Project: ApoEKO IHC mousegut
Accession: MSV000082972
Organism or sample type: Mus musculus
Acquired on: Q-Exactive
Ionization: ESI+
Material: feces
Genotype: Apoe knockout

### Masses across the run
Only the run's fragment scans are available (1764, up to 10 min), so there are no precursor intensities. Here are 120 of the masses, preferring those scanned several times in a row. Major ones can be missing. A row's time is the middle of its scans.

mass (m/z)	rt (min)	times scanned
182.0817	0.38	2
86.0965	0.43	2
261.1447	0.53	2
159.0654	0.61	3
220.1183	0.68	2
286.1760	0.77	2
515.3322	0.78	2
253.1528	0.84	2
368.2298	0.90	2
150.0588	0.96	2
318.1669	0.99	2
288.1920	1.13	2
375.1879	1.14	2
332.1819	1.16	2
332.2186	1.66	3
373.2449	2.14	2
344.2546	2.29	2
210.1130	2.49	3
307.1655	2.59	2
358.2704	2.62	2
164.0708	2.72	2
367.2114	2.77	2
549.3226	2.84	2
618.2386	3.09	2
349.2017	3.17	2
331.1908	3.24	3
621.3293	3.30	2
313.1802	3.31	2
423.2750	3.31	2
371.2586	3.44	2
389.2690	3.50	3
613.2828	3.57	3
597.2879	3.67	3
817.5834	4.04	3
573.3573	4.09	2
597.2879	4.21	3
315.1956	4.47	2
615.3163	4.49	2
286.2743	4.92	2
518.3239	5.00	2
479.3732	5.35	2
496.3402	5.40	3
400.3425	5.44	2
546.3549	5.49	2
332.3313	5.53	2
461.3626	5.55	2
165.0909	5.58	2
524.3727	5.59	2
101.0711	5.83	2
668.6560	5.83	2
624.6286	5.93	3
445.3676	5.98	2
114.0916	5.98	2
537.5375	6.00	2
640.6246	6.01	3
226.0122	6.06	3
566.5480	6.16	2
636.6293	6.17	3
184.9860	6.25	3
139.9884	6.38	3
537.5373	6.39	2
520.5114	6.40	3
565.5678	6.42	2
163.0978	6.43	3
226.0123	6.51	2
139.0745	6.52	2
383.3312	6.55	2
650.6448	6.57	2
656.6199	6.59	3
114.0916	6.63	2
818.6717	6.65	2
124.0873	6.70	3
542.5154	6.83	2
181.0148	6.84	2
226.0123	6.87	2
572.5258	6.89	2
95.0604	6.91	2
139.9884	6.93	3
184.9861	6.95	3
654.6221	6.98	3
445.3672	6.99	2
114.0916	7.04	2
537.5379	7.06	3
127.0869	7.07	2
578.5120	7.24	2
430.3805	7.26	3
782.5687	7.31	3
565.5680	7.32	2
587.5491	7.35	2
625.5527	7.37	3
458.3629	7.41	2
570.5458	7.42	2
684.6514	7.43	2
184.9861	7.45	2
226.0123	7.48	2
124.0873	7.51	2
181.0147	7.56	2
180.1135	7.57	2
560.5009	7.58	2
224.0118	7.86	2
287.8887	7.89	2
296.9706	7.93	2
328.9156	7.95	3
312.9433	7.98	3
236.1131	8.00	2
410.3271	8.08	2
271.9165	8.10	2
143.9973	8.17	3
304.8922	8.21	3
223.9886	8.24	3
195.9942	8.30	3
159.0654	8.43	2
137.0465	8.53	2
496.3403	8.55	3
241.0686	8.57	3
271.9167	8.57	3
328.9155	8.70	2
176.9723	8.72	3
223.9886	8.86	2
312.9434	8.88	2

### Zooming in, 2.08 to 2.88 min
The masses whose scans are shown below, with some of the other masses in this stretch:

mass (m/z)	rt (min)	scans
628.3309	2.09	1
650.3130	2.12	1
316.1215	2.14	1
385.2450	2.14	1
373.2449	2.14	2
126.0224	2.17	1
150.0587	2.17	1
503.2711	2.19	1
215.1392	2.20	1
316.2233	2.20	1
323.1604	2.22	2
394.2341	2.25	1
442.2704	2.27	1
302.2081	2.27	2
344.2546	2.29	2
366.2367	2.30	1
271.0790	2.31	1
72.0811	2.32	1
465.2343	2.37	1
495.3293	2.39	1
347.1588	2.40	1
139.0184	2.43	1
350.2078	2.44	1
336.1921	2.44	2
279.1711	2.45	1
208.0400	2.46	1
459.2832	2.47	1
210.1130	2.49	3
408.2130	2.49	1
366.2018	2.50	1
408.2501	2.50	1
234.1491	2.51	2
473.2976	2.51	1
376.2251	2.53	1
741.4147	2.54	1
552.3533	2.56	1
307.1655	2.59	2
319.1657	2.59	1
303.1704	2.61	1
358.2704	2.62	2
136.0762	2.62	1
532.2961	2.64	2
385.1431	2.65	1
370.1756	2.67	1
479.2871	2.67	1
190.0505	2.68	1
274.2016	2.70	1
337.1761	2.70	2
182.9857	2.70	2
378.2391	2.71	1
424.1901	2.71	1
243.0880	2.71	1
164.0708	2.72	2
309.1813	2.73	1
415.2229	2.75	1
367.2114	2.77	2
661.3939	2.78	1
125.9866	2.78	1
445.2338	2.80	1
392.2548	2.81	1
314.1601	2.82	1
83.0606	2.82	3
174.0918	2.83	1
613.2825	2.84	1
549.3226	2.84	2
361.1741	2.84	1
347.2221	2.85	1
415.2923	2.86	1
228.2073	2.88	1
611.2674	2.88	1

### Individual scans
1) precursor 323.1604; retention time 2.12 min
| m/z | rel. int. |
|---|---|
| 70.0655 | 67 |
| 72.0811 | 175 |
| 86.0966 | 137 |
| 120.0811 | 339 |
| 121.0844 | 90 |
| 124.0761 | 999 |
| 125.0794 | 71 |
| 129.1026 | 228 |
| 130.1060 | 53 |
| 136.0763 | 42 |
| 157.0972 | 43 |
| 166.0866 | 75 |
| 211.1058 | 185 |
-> Neutral losses: C8H13NO5 to 120.0811. Candidate ion formulas, none certain: C16H23N2O5+, score 0.75. The first would be C16H22N2O5 as [M+H]+. Under C16H23N2O5+: assigned product ions: 166.0866 C9H12NO2+, 157.0972 C7H13N2O2+, 136.0763 C8H10NO+, 129.1026 C6H13N2O+, 124.0761 C7H10NO+, 120.0811 C8H10N+, 86.0966 C5H12N+, 72.0811 C4H10N+, 70.0655 C4H8N+. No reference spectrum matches.

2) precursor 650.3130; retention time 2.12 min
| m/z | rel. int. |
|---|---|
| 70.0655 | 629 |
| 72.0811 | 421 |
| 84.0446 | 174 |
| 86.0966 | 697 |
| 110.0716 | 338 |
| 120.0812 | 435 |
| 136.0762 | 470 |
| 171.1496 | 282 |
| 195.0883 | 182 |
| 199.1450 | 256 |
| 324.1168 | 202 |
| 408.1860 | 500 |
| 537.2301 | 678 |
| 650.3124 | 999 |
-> C27H45N7NaO10+; most likely C27H45N7O10 as [M+Na]+. No structure assigned. This ion alone may not settle the call. Confidence 0.82.
Assigned peaks:
  70.0655: C4H8N+
  72.0811: C4H10N+
  84.0446: C4H6NO+
  86.0966: C5H12N+
  110.0716: C5H8N3+
  120.0812: C8H10N+
  136.0762: C8H10NO+
  171.1496: C9H19N2O+
  195.0883: C8H11N4O2+
  199.1450: C10H19N2O2+
  650.3124: C27H45N7NaO10+ (precursor)

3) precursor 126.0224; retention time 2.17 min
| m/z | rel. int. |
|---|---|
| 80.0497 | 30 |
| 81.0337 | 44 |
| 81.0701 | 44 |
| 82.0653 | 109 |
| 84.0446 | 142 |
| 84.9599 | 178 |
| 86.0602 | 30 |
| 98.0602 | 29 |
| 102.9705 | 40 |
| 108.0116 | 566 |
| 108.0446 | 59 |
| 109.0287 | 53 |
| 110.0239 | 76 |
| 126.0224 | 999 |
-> [M+H]+ of C2H7NO3S: Taurine, NCCS(=O)(=O)O. Confidence 0.93. Class: Organic sulfonic acids and derivatives.
Ranked candidates for C2H7NO3S [M+H]+:
  Taurine, NCCS(=O)(=O)O (93%)
  something else (7%)
Assigned peaks:
  108.0116: C2H6NO2S+
  126.0224: C2H8NO3S+ (precursor)

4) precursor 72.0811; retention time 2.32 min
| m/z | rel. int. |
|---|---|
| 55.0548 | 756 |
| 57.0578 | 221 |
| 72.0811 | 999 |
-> Ion formula probably C4H10N+. Possibly formed in the source. Confidence 0.87.
Assigned peaks:
  55.0548: C4H7+
  72.0811: C4H10N+ (precursor)

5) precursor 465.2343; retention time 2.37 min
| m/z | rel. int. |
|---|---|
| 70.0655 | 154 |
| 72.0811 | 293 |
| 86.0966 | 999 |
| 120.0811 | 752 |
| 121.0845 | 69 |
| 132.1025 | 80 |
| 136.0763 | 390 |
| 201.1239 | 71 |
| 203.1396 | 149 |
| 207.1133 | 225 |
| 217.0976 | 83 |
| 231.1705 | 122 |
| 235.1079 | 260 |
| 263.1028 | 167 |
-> C22H33N4O7+; most likely C22H32N4O7 as [M+H]+. No structure assigned. Confidence 0.94. Class: Polypeptides.
Assigned peaks:
  70.0655: C4H8N+
  72.0811: C4H10N+
  86.0966: C5H12N+
  120.0811: C8H10N+
  132.1025: C6H14NO2+
  136.0763: C8H10NO+
  201.1239: C9H17N2O3+
  203.1396: C9H19N2O3+
  207.1133: C11H15N2O2+
  217.0976: C12H13N2O2+
  231.1705: C11H23N2O3+
  235.1079: C12H15N2O3+
  263.1028: C13H15N2O4+

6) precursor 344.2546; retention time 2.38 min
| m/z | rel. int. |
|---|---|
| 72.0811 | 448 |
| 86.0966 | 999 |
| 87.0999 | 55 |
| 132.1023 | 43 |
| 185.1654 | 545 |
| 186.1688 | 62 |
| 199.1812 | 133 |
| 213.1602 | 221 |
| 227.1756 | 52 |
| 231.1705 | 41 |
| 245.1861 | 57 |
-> C17H34N3O4+; most likely C17H33N3O4 as [M+H]+. No structure assigned. Confidence 0.99. Class: Polypeptides.
Ranked candidates for C17H33N3O4 [M+H]+:
  Val-Ile-Ile, CCC(C)C(NC(=O)C(NC(=O)C(N)C(C)C)C(C)CC)C(=O)O (6%)
  Val-Ile-Leu, CCC(C)C(NC(=O)C(N)C(C)C)C(=O)NC(CC(C)C)C(=O)O (4%)
  Val-Leu-Ile, CCC(C)C(NC(=O)C(CC(C)C)NC(=O)C(N)C(C)C)C(=O)O (3%)
  something else (87%)
Assigned peaks:
  72.0811: C4H10N+
  86.0966: C5H12N+
  132.1023: C6H14NO2+
  185.1654: C10H21N2O+
  199.1812: C11H23N2O+
  213.1602: C11H21N2O2+
  227.1756: C12H23N2O2+
  231.1705: C11H23N2O3+
  245.1861: C12H25N2O3+

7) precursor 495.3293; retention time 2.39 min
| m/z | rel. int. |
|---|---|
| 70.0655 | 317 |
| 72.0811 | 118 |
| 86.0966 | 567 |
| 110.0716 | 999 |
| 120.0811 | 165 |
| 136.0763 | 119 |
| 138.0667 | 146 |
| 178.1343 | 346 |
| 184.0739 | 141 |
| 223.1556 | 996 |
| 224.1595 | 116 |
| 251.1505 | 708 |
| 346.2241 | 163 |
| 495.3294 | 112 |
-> C24H43N6O5+; most likely C24H42N6O5 as [M+H]+. No structure assigned. Confidence 0.85.
Assigned peaks:
  70.0655: C4H8N+
  72.0811: C4H10N+
  86.0966: C5H12N+
  110.0716: C5H8N3+
  120.0811: C8H10N+
  136.0763: C8H10NO+
  138.0667: C6H8N3O+
  178.1343: C10H16N3+
  223.1556: C11H19N4O+
  251.1505: C12H19N4O2+
  346.2241: C18H28N5O2+
  495.3294: C24H43N6O5+ (precursor)

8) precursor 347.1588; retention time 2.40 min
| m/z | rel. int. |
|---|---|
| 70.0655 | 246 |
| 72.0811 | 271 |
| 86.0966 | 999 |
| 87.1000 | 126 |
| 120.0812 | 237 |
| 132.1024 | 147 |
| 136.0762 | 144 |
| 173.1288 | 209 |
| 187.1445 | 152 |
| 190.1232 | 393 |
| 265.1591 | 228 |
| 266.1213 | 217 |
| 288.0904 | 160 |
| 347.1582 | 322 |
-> Fragments with one fitting formula: 173.1288 C8H17N2O2+, 136.0762 C8H10NO+, 132.1024 C6H14NO2+, 120.0812 C8H10N+, 86.0966 C5H12N+, 72.0811 C4H10N+, 70.0655 C4H8N+. Often a marker: 120.0812 (phenylalanine immonium), 86.0966 (leucine or isoleucine immonium), 70.0655 (proline immonium); isomers are possible. No confident formula. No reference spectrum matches.

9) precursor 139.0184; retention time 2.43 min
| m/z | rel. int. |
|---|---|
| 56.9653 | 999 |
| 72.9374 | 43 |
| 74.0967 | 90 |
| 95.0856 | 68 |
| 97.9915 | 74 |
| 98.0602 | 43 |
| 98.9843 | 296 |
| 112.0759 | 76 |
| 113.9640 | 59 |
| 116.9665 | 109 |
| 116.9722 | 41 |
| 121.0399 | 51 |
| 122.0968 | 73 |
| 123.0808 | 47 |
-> Likely inorganic or metal-containing ion. A better scan would help confirm this. Confidence 0.77.

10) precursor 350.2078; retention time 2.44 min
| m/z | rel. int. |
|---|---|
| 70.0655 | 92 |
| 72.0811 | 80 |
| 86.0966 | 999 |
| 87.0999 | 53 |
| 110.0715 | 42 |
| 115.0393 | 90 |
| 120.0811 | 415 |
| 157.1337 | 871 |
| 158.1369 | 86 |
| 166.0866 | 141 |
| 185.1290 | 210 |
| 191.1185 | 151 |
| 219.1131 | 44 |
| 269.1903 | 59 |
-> C18H28N3O4+; most likely C18H27N3O4 as [M+H]+. No structure assigned. Confidence 0.99. Class: Polypeptides.
Ranked candidates for C18H27N3O4 [M+H]+:
  Ala-Ile-Phe, CCC(C)C(NC(=O)C(C)N)C(=O)NC(Cc1ccccc1)C(=O)O (8%)
  Leu-Ala-Phe, CC(C)CC(N)C(=O)NC(C)C(=O)NC(Cc1ccccc1)C(=O)O (5%)
  something else (87%)
Assigned peaks:
  70.0655: C4H8N+
  72.0811: C4H10N+
  86.0966: C5H12N+
  110.0715: C5H8N3+
  115.0393: C5H7O3+
  120.0811: C8H10N+
  157.1337: C8H17N2O+
  166.0866: C9H12NO2+
  185.1290: C9H17N2O2+
  191.1185: C11H15N2O+
  219.1131: C12H15N2O2+

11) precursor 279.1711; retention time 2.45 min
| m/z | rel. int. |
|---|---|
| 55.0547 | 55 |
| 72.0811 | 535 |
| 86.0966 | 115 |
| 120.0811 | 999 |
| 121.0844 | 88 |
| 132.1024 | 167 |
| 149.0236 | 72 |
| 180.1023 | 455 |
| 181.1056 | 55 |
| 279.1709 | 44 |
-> Level 3: related to the [M+H]+ ion of Valylphenylalanine, CC(C)C(N)C(=O)NC(Cc1ccccc1)C(=O)O, with +CH2 (+14.0157 Da). So [M+H]+ of C15H22N2O3. Reads as one more CH2 (methylated form or homolog). Treat the relationship as a lead only.
Assigned peaks:
  72.0811: C4H10N+
  86.0966: C5H12N+
  120.0811: C8H10N+
  180.1023: C10H14NO2+
  279.1709: C15H23N2O3+ (precursor)

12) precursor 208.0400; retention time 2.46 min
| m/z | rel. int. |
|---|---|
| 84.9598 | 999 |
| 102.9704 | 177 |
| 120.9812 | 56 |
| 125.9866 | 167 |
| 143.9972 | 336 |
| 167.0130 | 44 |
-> Likely calcium adduct ion: CaC7H10N3O2+. Confidence 0.80.

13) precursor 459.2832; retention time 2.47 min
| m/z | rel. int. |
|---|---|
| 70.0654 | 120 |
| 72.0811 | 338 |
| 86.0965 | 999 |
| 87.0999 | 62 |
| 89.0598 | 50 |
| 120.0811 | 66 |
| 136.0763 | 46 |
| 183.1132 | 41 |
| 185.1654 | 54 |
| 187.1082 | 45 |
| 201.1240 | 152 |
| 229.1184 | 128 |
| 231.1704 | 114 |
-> Ion formula probably C21H39N4O7+. Confidence 0.70.
Assigned peaks:
  70.0654: C4H8N+
  72.0811: C4H10N+
  86.0965: C5H12N+
  89.0598: C4H9O2+
  120.0811: C8H10N+
  136.0763: C8H10NO+
  183.1132: C9H15N2O2+
  185.1654: C10H21N2O+
  187.1082: C8H15N2O3+
  201.1240: C9H17N2O3+
  229.1184: C10H17N2O4+
  231.1704: C11H23N2O3+

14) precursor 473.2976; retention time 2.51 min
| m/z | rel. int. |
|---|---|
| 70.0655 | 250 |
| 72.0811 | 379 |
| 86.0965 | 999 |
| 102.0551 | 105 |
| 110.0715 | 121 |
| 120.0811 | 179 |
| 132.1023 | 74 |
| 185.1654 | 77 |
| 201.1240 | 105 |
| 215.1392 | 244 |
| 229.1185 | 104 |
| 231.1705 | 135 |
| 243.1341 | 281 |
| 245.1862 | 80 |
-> C22H41N4O7+; most likely C22H40N4O7 as [M+H]+. No structure assigned. Confidence 0.99.
Assigned peaks:
  70.0655: C4H8N+
  72.0811: C4H10N+
  86.0965: C5H12N+
  102.0551: C4H8NO2+
  110.0715: C5H8N3+
  120.0811: C8H10N+
  132.1023: C6H14NO2+
  185.1654: C10H21N2O+
  201.1240: C9H17N2O3+
  215.1392: C10H19N2O3+
  229.1185: C10H17N2O4+
  231.1705: C11H23N2O3+
  243.1341: C11H19N2O4+
  245.1862: C12H25N2O3+

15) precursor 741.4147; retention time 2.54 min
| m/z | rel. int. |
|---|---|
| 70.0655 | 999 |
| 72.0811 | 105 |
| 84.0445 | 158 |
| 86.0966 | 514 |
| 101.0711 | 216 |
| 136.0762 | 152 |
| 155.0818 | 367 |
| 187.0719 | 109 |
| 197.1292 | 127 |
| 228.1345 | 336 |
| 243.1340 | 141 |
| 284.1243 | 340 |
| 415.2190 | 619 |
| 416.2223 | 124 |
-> Fragments with one fitting formula: 155.0818 C7H11N2O2+, 136.0762 C8H10NO+, 101.0711 C4H9N2O+, 86.0966 C5H12N+, 84.0445 C4H6NO+, 72.0811 C4H10N+, 70.0655 C4H8N+. Often a marker: 136.0762 (tyrosine immonium), 86.0966 (leucine or isoleucine immonium), 84.0445 (glutamate or glutamine fragment); isomers are possible. No confident formula. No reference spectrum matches.

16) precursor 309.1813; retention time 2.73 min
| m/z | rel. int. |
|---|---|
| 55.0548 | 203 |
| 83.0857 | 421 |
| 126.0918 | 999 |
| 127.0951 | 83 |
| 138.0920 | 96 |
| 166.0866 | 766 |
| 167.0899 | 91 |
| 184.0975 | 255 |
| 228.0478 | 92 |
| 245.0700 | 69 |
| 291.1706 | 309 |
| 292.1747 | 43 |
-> Best formula C16H24N2O4 as [M+H]+; not identified further.
Assigned peaks:
  55.0548: C4H7+
  83.0857: C6H11+
  126.0918: C7H12NO+
  138.0920: C8H12NO+
  166.0866: C9H12NO2+
  184.0975: C9H14NO3+
  291.1706: C16H23N2O3+

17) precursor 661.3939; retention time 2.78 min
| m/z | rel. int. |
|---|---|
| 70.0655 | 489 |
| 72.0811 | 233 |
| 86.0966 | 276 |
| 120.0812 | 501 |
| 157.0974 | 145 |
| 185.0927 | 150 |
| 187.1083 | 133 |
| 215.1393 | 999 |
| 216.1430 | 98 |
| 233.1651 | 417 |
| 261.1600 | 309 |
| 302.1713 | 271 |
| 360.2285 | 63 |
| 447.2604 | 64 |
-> C33H53N6O8+; most likely C33H52N6O8 as [M+H]+. No structure assigned. Confidence 0.99. Class: Polypeptides.
Ranked candidates for C33H52N6O8 [M+H]+:
  CC(C)CC(NC(=O)C(N)Cc1ccccc1)C(=O)NC(C(=O)NC(CO)C(=O)N1CCCC1C(=O)NC(C(=O)O)C(C)C)C(C)C (in silico) (14%)
  something else (86%)
Assigned peaks:
  70.0655: C4H8N+
  72.0811: C4H10N+
  86.0966: C5H12N+
  120.0812: C8H10N+
  157.0974: C7H13N2O2+
  185.0927: C8H13N2O3+
  187.1083: C8H15N2O3+
  215.1393: C10H19N2O3+
  233.1651: C14H21N2O+
  261.1600: C15H21N2O2+
  302.1713: C13H24N3O5+
  360.2285: C20H30N3O3+
  447.2604: C23H35N4O5+

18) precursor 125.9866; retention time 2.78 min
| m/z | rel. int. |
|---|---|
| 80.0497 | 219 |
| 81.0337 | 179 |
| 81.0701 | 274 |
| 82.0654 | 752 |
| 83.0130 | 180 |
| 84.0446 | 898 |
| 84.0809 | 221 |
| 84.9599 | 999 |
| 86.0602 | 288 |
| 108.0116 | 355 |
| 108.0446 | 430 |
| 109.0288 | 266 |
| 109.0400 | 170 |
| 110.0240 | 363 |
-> No confident formula. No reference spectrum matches.

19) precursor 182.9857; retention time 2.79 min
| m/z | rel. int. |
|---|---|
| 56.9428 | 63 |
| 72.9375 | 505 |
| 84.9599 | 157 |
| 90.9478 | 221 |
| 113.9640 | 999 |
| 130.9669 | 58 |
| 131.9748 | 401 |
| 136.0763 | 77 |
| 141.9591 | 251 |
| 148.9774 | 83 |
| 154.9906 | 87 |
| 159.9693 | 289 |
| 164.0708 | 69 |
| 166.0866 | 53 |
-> Likely inorganic or metal-containing ion. Confidence 0.80.

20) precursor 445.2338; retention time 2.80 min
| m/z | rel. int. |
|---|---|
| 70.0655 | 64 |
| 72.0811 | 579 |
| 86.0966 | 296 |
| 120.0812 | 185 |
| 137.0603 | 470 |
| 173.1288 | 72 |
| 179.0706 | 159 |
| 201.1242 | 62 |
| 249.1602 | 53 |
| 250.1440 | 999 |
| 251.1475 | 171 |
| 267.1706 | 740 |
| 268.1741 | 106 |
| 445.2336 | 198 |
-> Tentatively JBIR-94, COc1cc(CCC(=O)NCCCCNC(=O)CCc2ccc(O)c(OC)c2)ccc1O (C24H32N2O6, [M+H]+). Confidence 0.62. Class: Phenols.
Ranked candidates for C24H32N2O6 [M+H]+:
  JBIR-94, COc1cc(CCC(=O)NCCCCNC(=O)CCc2ccc(O)c(OC)c2)ccc1O (62%)
  COc1ccc(CCC(=O)NCCCCNC(=O)CCc2ccc(OC)c(O)c2)cc1O (in silico) (3%)
  something else (35%)
Assigned peaks:
  70.0655: C4H8N+
  72.0811: C4H10N+
  86.0966: C5H12N+
  120.0812: C8H10N+
  137.0603: C8H9O2+
  173.1288: C8H17N2O2+
  179.0706: C10H11O3+
  201.1242: C9H17N2O3+
  249.1602: C14H21N2O2+
  250.1440: C14H20NO3+
  267.1706: C14H23N2O3+
  445.2336: C24H33N2O6+ (precursor)

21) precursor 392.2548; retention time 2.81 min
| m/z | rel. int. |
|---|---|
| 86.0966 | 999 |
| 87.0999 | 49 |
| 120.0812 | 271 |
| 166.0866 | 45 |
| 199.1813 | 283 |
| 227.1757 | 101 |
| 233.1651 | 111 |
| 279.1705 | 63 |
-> C21H34N3O4+; most likely C21H33N3O4 as [M+H]+. No structure assigned. Confidence 0.99. Class: Polypeptides.
Ranked candidates for C21H33N3O4 [M+H]+:
  Leu-Leu-Phe, CC(C)CC(N)C(=O)NC(CC(C)C)C(=O)NC(Cc1ccccc1)C(=O)O (14%)
  Ile-Leu-Phe, CCC(C)C(N)C(=O)NC(CC(C)C)C(=O)NC(Cc1ccccc1)C(=O)O (5%)
  Ile-Ile-Phe, CCC(C)C(N)C(=O)NC(C(=O)NC(Cc1ccccc1)C(=O)O)C(C)CC (4%)
  Leu-Ile-Phe, CCC(C)C(NC(=O)C(N)CC(C)C)C(=O)NC(Cc1ccccc1)C(=O)O (3%)
  something else (74%)
Assigned peaks:
  86.0966: C5H12N+
  120.0812: C8H10N+
  166.0866: C9H12NO2+
  199.1813: C11H23N2O+
  227.1757: C12H23N2O2+
  233.1651: C14H21N2O+
  279.1705: C15H23N2O3+

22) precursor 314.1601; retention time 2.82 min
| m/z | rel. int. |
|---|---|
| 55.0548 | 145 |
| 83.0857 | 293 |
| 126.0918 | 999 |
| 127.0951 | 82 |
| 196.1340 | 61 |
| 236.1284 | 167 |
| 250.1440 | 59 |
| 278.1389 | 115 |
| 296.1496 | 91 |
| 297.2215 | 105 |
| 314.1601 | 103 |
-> Composition C15H24NO6+; not identified further. A better scan would help confirm this. Confidence 0.92.
Assigned peaks:
  55.0548: C4H7+
  83.0857: C6H11+
  126.0918: C7H12NO+
  196.1340: C11H18NO2+
  236.1284: C13H18NO3+
  250.1440: C14H20NO3+
  278.1389: C15H20NO4+
  296.1496: C15H22NO5+
  314.1601: C15H24NO6+ (precursor)

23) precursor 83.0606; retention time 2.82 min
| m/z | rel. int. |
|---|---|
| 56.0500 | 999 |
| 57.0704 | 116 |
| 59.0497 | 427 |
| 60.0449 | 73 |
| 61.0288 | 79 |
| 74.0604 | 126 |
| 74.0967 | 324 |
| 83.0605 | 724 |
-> Tentatively Fomepizole, Cc1cn[nH]c1 (C4H6N2, [M+H]+). Confidence 0.62. Class: Azoles.
Ranked candidates for C4H6N2 [M+H]+:
  Fomepizole, Cc1cn[nH]c1 (62%)
  4-methylimidazole, Cc1cnc[nH]1 (6%)
  something else (32%)
Assigned peaks:
  56.0500: C3H6N+
  83.0605: C4H7N2+ (precursor)

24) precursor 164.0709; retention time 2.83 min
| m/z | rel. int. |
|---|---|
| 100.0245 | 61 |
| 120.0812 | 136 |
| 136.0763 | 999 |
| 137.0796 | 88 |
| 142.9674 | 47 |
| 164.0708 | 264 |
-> Tentatively Tyrosine, NC(Cc1ccc(O)cc1)C(=O)O (C9H11NO3, [M+H-H2O]+). Confidence 0.66.
Ranked candidates for C9H11NO3 [M+H-H2O]+:
  Tyrosine, NC(Cc1ccc(O)cc1)C(=O)O (66%)
  something else (34%)
Assigned peaks:
  120.0812: C8H10N+
  136.0763: C8H10NO+
  164.0708: C9H10NO2+ (precursor)

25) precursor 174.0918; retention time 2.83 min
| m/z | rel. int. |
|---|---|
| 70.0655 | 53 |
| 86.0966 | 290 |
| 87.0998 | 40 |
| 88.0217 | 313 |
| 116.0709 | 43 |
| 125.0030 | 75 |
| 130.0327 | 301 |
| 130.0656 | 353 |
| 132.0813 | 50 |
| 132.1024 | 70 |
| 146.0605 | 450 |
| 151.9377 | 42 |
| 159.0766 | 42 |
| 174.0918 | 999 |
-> Ion formula probably C11H12NO+. This spectrum alone may not be enough to confirm it.

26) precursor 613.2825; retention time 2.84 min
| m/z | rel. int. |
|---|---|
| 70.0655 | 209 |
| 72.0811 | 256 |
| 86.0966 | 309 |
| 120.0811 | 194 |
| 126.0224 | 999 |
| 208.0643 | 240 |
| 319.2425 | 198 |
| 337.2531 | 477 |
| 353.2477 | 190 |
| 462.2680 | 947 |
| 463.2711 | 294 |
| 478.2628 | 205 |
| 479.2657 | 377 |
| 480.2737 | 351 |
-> Ion formula probably C26H49N2O10S2+. Confidence 0.56.
Ranked candidates for C26H45NO10S2 [M+NH4]+:
  3-Sulfocholyltaurine, CC(CCC(=O)NCCS(=O)(=O)O)C1CCC2C3C(O)CC4CC(OS(=O)(=O)O)CCC4(C)C3CC(O)C12C (12%)
  something else (88%)
Assigned peaks:
  70.0655: C4H8N+
  72.0811: C4H10N+
  86.0966: C5H12N+
  120.0811: C8H10N+
  126.0224: C2H8NO3S+
  208.0643: C7H14NO4S+

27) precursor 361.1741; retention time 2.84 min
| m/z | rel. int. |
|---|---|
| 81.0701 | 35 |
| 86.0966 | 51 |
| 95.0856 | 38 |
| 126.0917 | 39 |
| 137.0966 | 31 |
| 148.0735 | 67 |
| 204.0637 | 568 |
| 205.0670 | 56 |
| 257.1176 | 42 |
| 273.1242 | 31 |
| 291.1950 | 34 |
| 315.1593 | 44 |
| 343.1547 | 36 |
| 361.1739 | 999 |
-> Ion formula probably C17H26N2NaO5+. This ion alone may not settle the call. Confidence 0.55.
Assigned peaks:
  81.0701: C6H9+
  86.0966: C5H12N+
  95.0856: C7H11+
  126.0917: C7H12NO+
  137.0966: C9H13O+
  148.0735: C7H11NNaO+
  204.0637: C9H11NNaO3+
  257.1176: C16H17O3+
  273.1242: C15H17N2O3+
  361.1739: C17H26N2NaO5+ (precursor)

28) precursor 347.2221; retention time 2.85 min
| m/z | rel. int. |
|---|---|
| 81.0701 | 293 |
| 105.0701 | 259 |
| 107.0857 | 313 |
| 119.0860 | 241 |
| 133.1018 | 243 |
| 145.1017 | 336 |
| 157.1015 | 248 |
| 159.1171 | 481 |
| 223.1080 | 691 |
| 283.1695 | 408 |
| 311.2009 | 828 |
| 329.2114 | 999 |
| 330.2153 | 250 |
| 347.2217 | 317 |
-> C21H31O4+; most likely C21H30O4 as [M+H]+. No structure assigned. Confidence 0.85.
Ranked candidates for C21H30O4 [M+H]+:
  CC12CCC(O)CC1=CCC1C2CCC2(C)C3C4COC12OC3CO4 (15%)
  CC1OC(=O)C23CCC4C(CC=C5CC(O)CCC54C)C2(O)CCC13 (7%)
  CC12CCC(O)CC1=CCC1C2CCC2(C)C1CC1OC12C(=O)CO (6%)
  CC12OCC34C(O)CC5C(CC=C6CC(O)CCC65C)C3(CCC14)O2 (3%)
  something else (69%)
Assigned peaks:
  81.0701: C6H9+
  105.0701: C8H9+
  107.0857: C8H11+
  119.0860: C9H11+
  133.1018: C10H13+
  145.1017: C11H13+
  157.1015: C12H13+
  159.1171: C12H15+
  283.1695: C19H23O2+
  311.2009: C21H27O2+
  329.2114: C21H29O3+
  347.2217: C21H31O4+ (precursor)

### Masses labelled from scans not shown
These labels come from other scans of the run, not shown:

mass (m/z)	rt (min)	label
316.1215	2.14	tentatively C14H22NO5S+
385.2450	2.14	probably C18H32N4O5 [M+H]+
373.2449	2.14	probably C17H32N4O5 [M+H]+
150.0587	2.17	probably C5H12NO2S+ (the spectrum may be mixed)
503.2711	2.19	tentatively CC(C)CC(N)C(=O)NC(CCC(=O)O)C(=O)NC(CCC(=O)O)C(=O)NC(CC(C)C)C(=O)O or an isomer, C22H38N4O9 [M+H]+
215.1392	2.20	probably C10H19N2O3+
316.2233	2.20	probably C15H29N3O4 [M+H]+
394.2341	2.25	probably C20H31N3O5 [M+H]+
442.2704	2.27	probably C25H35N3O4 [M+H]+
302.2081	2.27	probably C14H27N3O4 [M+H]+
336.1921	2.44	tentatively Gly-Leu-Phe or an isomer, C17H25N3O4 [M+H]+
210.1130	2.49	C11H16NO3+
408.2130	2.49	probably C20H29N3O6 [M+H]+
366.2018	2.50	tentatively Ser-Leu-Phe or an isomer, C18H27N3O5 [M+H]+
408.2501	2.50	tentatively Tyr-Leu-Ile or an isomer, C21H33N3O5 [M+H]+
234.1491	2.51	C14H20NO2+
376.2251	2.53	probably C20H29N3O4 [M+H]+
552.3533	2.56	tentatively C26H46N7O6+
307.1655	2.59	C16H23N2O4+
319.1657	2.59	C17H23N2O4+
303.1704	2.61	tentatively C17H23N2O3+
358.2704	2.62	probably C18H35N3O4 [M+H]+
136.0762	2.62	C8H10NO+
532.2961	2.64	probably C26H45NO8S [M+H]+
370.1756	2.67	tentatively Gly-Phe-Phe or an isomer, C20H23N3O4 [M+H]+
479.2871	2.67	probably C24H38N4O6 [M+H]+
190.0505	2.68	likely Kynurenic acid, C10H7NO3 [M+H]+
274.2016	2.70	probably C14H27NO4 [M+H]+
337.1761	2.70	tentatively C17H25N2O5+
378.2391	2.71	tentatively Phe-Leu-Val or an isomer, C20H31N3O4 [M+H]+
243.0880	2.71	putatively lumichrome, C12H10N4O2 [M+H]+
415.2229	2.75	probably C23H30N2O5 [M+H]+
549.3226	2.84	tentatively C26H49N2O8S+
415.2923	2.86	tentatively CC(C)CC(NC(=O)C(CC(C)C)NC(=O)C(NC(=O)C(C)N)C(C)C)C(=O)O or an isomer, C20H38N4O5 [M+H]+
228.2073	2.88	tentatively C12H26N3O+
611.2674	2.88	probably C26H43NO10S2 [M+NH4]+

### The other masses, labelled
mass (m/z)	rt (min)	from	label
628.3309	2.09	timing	probably [M+H]+ of the molecule that gives 650.3130 (C27H45N7O10)
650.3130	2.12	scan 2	probably C27H45N7O10 [M+Na]+
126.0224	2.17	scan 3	Taurine, C2H7NO3S [M+H]+
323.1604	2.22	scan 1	no label
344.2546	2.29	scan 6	probably C17H33N3O4 [M+H]+
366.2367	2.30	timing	probably [M+Na]+ of the molecule that gives 344.2546 (C17H33N3O4)
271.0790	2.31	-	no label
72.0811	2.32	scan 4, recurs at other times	tentatively C4H10N+ (perhaps background, or a peak's tail)
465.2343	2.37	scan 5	probably C22H32N4O7 [M+H]+
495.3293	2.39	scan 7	probably C24H42N6O5 [M+H]+
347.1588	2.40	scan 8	no label
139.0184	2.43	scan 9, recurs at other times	probably an inorganic or metal-containing ion (perhaps background, or a peak's tail)
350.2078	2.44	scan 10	probably C18H27N3O4 [M+H]+
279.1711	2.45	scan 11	probably C15H22N2O3 [M+H]+
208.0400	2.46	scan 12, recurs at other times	probably a calcium adduct ion (perhaps background, or a peak's tail)
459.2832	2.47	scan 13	tentatively C21H39N4O7+
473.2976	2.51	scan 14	probably C22H40N4O7 [M+H]+
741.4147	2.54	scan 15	no label
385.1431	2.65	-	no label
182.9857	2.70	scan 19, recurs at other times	probably an inorganic or metal-containing ion (perhaps background, or a peak's tail)
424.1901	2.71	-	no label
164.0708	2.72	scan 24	tentatively Tyrosine, C9H11NO3 [M+H-H2O]+
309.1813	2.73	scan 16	probably C16H24N2O4 [M+H]+
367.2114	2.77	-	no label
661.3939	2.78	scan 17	probably C33H52N6O8 [M+H]+
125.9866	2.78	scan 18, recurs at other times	no label (perhaps background, or a peak's tail)
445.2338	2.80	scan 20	tentatively JBIR-94, C24H32N2O6 [M+H]+
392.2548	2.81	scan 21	probably C21H33N3O4 [M+H]+
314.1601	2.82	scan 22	probably C15H24NO6+
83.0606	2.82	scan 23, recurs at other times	tentatively Fomepizole, C4H6N2 [M+H]+ (perhaps background, or a peak's tail)
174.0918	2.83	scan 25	tentatively C11H12NO+
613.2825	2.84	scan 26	tentatively C26H49N2O10S2+
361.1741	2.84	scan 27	tentatively C17H26N2NaO5+
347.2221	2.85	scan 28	probably C21H30O4 [M+H]+

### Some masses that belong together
- At 2.12 min, 2 masses probably come from one molecule, C27H45N7O10: 650.3130 [M+Na]+ and 628.3309 [M+H]+.
- At 2.29 min, 2 masses probably come from one molecule, C17H33N3O4: 344.2546 [M+H]+ and 366.2367 [M+Na]+.